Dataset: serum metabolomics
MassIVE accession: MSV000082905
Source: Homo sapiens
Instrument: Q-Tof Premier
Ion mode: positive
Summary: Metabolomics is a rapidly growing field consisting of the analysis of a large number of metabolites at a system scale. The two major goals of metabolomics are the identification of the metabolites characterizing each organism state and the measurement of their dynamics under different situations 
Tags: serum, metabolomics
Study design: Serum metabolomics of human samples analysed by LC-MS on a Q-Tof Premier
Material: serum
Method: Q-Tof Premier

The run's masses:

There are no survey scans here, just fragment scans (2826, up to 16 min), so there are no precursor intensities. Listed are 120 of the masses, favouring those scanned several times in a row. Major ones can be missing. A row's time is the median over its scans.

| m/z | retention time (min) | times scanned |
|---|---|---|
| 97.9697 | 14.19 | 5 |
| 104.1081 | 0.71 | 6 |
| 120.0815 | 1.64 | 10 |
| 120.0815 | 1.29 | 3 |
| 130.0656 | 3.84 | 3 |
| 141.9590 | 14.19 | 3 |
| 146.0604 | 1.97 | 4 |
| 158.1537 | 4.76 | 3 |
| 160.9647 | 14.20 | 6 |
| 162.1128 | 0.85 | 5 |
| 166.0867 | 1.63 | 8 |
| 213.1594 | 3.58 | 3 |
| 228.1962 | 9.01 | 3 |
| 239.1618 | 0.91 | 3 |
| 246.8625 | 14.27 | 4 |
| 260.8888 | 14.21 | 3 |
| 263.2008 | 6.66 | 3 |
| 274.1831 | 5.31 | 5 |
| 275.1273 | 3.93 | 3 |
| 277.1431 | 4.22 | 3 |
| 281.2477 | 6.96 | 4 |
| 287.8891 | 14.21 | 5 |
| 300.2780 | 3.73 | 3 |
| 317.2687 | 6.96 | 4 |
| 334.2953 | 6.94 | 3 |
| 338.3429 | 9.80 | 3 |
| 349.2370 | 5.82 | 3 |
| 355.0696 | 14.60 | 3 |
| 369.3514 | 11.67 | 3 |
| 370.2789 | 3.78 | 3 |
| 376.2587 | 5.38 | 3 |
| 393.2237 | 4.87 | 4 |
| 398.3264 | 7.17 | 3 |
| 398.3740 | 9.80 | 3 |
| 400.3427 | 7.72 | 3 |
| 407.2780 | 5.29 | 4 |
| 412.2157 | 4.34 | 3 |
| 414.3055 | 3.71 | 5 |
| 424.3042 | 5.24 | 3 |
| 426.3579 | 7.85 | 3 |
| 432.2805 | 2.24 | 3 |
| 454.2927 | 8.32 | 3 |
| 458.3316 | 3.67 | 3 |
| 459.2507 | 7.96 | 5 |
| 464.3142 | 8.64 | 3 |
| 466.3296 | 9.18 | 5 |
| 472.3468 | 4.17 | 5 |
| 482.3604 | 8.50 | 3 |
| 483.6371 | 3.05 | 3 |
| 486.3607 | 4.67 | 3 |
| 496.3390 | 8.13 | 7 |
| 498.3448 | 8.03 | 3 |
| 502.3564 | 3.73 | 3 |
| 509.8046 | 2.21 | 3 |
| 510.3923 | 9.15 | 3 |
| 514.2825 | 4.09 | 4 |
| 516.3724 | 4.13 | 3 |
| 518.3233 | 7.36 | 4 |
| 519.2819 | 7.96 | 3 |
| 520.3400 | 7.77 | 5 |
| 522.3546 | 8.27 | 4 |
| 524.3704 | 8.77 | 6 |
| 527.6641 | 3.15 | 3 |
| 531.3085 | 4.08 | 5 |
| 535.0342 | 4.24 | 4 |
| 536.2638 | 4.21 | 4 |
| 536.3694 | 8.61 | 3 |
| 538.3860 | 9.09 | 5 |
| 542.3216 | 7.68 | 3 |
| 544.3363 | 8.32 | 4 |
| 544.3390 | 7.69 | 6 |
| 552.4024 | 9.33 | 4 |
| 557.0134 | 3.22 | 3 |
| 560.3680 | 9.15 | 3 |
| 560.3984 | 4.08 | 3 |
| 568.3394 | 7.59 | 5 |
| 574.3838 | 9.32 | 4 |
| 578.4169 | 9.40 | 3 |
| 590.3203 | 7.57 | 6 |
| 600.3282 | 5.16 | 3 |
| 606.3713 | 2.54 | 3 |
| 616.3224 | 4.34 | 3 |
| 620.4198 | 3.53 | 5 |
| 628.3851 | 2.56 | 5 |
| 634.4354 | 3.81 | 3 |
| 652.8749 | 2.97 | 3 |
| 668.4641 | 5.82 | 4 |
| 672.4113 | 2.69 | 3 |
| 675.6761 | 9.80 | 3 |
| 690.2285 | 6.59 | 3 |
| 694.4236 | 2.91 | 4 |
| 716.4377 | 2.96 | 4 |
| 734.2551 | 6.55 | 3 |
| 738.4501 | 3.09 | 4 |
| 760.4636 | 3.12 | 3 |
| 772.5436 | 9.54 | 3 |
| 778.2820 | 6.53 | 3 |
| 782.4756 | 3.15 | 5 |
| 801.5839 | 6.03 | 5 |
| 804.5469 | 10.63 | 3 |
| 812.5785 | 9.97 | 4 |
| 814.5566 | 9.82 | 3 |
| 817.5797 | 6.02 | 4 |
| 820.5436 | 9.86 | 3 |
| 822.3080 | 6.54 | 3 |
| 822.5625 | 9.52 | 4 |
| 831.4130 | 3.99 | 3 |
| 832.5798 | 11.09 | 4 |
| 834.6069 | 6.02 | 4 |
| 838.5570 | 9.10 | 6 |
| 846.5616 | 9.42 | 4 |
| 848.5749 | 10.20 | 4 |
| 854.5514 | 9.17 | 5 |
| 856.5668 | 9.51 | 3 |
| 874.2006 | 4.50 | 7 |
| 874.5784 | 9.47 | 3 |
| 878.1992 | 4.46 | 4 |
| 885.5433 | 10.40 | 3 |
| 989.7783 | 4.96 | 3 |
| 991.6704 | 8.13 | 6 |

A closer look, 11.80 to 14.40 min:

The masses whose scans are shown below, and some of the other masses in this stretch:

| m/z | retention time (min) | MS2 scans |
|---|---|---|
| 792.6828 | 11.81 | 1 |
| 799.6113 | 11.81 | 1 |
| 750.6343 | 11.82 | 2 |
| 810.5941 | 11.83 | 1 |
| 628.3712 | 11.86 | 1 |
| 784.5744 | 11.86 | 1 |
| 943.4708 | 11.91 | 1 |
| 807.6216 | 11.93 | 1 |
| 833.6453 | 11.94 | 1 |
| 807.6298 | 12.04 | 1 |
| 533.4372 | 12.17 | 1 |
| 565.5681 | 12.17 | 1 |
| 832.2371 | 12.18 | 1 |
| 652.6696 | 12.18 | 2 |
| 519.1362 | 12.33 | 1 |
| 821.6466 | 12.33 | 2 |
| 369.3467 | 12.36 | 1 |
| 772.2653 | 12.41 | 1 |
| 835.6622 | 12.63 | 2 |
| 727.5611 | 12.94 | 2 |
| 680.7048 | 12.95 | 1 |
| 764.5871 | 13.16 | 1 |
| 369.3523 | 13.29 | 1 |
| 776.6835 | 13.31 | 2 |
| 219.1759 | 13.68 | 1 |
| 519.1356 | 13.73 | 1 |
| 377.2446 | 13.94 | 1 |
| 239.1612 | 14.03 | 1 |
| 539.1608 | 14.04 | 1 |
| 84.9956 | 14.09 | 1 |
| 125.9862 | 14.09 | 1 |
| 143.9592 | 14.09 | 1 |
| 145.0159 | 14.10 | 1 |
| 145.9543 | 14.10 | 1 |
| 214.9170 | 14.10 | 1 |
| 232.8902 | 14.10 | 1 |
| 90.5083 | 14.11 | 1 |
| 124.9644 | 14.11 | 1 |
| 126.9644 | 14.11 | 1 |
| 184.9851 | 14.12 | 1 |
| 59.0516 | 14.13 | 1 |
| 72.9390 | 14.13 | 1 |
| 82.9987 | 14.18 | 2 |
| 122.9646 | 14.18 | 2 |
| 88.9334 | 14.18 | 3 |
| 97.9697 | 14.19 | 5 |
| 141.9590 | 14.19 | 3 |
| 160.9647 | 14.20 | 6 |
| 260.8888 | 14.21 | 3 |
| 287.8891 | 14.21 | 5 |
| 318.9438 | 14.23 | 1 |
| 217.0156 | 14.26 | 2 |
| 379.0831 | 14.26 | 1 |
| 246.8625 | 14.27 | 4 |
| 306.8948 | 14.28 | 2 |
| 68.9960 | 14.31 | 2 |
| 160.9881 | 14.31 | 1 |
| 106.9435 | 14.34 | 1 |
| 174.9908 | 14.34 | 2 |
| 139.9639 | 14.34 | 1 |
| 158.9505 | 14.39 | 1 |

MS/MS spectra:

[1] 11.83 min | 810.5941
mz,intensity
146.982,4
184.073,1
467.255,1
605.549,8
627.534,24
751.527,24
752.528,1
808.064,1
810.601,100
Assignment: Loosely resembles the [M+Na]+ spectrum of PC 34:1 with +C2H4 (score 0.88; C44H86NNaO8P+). Precursor loses C3H9N to 751.527.

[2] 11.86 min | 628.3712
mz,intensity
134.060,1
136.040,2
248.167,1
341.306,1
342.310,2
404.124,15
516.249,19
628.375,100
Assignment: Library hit: Bemotrizinol; C38H49N3O5; [M+H]+; CCCCC(CC)COc1ccc(-c2nc(-c3ccc(OC)cc3)nc(-c3ccc(OCC(CC)CCCC)cc3O)n2)c(O)c1. Class: Benzenoids > Phenol ethers.
Annotated peaks:
- 134.060 C8H8NO+
- 136.040 C7H6NO2+
- 248.167 C15H22NO2+
- 404.124 C22H18N3O5+
- 516.249 C30H34N3O5+
- 628.375 C38H50N3O5+ (precursor)

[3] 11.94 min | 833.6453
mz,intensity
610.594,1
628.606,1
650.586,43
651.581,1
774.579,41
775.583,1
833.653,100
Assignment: Lipid SM 42:3;O2 (C47H91N2O6P, [M+Na]+); chains and positions are not fixed. (p = 0.97).
Annotated peaks:
- 774.579 C44H82NNaO6P+ (C3H9N lost)
- 833.653 C47H91N2NaO6P+ (precursor)

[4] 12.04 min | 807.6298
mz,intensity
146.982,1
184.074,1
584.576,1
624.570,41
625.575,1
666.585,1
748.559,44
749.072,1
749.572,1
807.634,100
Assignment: Tentatively the lipid SM 40:2;O2 (C45H89N2O6P, [M+Na]+). (p = 0.50).
Annotated peaks:
- 748.559 C42H80NNaO6P+ (C3H9N lost)
- 807.634 C45H89N2NaO6P+ (precursor)

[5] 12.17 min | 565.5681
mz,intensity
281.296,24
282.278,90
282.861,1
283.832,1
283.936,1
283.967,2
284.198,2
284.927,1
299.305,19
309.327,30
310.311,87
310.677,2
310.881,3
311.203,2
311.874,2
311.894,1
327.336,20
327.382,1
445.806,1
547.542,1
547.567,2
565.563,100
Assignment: Formula candidates: C36H73N2O2+, score 0.29.

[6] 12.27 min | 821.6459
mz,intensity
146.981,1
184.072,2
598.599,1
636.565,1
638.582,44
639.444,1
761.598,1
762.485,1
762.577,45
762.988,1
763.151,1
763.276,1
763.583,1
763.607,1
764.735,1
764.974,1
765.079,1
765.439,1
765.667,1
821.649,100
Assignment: C46H91N2NaO6P+; most likely C46H91N2O6P as [M+Na]+. No structure assigned. (p = 0.97). Class: Sphingolipids.
Annotated peaks:
- 762.577 C43H82NNaO6P+ (C3H9N lost)
- 821.649 C46H91N2NaO6P+ (precursor)

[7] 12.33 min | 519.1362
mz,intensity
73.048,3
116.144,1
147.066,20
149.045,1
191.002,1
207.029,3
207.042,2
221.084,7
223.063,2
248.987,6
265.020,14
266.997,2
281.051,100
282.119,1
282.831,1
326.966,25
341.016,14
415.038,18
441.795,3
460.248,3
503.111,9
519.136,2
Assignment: Likely siloxane background ion. (p = 0.95)

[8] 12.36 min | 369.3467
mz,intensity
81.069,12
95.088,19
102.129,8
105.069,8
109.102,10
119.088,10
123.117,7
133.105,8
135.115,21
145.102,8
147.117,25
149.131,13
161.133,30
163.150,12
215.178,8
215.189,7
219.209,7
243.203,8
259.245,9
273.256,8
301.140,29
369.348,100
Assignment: Fragments with one fitting formula: 163.150 C12H19+, 145.102 C11H13+, 109.102 C8H13+, 102.129 C6H16N+.

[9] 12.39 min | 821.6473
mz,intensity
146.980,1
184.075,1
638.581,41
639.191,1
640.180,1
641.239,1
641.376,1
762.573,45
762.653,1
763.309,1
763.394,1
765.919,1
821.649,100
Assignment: The ion is C46H91N2NaO6P+.

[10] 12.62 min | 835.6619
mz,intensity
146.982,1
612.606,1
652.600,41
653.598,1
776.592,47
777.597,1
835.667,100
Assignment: Lipid SM 42:2;O2 (C47H93N2O6P, [M+Na]+); chains and positions are not fixed. (p = 0.93).
Annotated peaks:
- 776.592 C44H84NNaO6P+ (C3H9N lost)
- 835.667 C47H93N2NaO6P+ (precursor)

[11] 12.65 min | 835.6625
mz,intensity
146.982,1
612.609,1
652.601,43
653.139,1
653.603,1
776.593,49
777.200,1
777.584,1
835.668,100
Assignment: Lipid SM 42:2;O2 (C47H93N2O6P, [M+Na]+); chains and positions are not fixed. (p = 0.93).
Annotated peaks:
- 776.593 C44H84NNaO6P+ (C3H9N lost)
- 835.668 C47H93N2NaO6P+ (precursor)

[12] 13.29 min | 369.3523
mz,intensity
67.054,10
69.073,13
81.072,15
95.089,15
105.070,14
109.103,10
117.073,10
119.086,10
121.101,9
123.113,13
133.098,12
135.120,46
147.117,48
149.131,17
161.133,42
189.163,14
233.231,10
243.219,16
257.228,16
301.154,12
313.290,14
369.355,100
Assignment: The ion is C27H45+.

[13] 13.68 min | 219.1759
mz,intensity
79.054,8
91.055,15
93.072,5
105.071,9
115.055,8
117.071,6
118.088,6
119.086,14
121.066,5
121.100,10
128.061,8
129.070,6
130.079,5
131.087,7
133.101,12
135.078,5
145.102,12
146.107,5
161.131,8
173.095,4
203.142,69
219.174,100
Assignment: Ion formula probably C15H23O+. (p = 0.86).
Annotated peaks:
- 79.054 C6H7+
- 91.055 C7H7+
- 93.072 C7H9+
- 105.071 C8H9+
- 115.055 C9H7+
- 117.071 C9H9+
- 119.086 C9H11+
- 121.066 C8H9O+ (C7H14 lost)
- 131.087 C10H11+ (C5H12O lost)
- 133.101 C10H13+ (C5H10O lost)
- 145.102 C11H13+ (C4H10O lost)
- 203.142 C14H19O+ (CH4 lost)
- 219.174 C15H23O+ (precursor)

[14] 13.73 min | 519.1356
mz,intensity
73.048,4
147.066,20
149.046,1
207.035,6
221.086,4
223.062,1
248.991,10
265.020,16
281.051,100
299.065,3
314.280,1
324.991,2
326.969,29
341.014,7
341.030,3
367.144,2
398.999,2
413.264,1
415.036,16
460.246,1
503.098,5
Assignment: Likely siloxane background ion. (p = 0.95)

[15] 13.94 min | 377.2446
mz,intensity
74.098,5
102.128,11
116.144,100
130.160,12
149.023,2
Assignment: Formula candidates: C21H33N2O4+, score 0.23. Fragments with one fitting formula: 130.160 C8H20N+, 116.144 C7H18N+, 102.128 C6H16N+, 74.098 C4H12N+.

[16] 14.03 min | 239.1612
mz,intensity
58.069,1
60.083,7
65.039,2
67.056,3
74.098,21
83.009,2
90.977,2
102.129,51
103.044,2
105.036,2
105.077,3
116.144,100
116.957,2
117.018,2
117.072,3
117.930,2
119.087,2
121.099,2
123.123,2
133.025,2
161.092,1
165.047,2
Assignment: Fragments with one fitting formula: 102.129 C6H16N+, 74.098 C4H12N+.

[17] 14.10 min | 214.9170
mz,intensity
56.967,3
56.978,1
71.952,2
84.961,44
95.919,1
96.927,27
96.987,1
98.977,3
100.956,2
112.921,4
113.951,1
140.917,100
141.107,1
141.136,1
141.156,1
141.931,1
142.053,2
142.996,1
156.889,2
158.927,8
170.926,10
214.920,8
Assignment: Likely inorganic or metal-containing ion. (p = 0.80)

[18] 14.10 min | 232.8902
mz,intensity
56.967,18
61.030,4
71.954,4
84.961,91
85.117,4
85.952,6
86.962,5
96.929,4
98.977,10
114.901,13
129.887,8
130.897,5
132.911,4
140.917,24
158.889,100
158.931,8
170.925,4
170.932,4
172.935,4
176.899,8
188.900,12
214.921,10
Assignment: Likely inorganic or metal-containing ion. (p = 0.80)

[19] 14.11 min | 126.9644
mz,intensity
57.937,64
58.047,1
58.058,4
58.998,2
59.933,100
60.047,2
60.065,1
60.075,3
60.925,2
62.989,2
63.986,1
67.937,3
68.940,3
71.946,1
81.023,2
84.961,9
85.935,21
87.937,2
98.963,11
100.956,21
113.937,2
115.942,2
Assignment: Likely inorganic or metal-containing ion. (p = 0.80)

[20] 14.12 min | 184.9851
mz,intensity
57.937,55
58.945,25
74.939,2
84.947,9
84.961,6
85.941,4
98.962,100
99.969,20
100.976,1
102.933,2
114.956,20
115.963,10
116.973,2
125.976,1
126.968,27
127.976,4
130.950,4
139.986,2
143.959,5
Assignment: Likely inorganic or metal-containing ion. (p = 0.80)

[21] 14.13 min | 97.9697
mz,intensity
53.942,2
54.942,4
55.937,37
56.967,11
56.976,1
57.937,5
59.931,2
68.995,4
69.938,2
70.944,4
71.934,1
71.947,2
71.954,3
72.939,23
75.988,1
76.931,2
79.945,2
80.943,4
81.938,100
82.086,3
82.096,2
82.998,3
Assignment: Likely inorganic or metal-containing ion. (p = 0.80)

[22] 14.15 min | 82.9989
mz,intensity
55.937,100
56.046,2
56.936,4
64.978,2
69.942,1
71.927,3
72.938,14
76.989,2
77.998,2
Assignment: Likely inorganic or metal-containing ion. (p = 0.80)

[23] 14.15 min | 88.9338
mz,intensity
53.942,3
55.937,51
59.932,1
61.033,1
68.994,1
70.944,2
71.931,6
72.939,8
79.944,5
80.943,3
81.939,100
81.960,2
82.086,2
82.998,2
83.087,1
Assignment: Likely inorganic or metal-containing ion. (p = 0.80)

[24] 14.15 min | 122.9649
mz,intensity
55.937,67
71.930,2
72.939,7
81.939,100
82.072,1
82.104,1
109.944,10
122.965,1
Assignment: Likely inorganic or metal-containing ion. (p = 0.80)

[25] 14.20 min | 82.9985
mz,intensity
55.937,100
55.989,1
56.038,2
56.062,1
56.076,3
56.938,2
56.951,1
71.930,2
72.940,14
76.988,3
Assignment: Likely inorganic or metal-containing ion. (p = 0.80)

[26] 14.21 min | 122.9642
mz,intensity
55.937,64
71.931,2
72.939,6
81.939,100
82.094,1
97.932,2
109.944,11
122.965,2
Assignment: Likely inorganic or metal-containing ion. (p = 0.80)

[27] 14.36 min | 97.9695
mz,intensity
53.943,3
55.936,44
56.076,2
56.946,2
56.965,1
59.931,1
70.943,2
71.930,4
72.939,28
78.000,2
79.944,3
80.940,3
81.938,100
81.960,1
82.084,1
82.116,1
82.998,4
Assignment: Likely inorganic or metal-containing ion. (p = 0.80)

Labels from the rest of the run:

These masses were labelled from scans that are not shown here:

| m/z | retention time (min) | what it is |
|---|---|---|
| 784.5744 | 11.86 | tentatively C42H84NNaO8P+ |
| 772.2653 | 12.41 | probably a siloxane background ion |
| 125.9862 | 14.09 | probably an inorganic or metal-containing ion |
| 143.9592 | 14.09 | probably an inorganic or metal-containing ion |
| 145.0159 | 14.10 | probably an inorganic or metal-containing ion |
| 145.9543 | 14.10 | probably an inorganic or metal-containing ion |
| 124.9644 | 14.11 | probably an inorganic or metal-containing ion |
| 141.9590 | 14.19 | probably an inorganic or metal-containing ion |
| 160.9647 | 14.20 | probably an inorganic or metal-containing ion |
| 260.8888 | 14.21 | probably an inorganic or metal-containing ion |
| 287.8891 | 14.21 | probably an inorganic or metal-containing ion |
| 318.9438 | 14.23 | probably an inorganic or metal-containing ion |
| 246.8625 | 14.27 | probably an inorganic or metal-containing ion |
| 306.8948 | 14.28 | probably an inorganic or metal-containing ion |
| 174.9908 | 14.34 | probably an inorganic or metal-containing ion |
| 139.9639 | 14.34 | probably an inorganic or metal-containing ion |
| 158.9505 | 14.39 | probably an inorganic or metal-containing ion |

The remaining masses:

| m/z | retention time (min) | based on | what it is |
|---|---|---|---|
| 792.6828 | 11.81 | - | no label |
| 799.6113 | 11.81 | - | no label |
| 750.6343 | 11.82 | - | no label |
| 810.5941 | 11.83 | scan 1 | no label |
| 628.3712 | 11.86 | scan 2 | putatively Bemotrizinol, C38H49N3O5 [M+H]+, usually a lab contaminant |
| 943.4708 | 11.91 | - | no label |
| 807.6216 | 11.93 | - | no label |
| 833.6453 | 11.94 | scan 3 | SM 42:3;O2, C47H91N2O6P [M+Na]+ |
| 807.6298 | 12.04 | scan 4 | tentatively SM 40:2;O2, C45H89N2O6P [M+Na]+ |
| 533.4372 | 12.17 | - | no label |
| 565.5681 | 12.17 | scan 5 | no label |
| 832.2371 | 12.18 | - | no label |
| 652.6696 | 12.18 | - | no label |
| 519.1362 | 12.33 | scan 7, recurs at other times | probably a siloxane background ion (perhaps background, or a peak's tail) |
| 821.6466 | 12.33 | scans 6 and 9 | probably C46H91N2O6P [M+Na]+ |
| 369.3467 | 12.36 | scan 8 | no label |
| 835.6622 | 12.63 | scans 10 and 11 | SM 42:2;O2, C47H93N2O6P [M+Na]+ |
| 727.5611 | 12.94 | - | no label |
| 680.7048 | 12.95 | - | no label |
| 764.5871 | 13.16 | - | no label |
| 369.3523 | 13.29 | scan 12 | probably C27H45+ |
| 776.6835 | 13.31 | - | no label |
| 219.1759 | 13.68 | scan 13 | tentatively C15H23O+ |
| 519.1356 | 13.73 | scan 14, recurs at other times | probably a siloxane background ion (perhaps background, or a peak's tail) |
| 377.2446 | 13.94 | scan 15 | no label |
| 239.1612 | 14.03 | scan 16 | no label |
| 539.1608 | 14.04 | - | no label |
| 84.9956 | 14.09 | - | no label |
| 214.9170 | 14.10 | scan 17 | probably an inorganic or metal-containing ion |
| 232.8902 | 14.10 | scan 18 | probably an inorganic or metal-containing ion |
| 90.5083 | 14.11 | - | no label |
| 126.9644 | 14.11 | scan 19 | probably an inorganic or metal-containing ion |
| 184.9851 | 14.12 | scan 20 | probably an inorganic or metal-containing ion |
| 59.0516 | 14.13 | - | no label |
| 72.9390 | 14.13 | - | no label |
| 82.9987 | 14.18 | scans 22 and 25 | probably an inorganic or metal-containing ion |
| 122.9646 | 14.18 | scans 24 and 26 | probably an inorganic or metal-containing ion |
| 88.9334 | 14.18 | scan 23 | probably an inorganic or metal-containing ion |
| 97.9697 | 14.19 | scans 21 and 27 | probably an inorganic or metal-containing ion |
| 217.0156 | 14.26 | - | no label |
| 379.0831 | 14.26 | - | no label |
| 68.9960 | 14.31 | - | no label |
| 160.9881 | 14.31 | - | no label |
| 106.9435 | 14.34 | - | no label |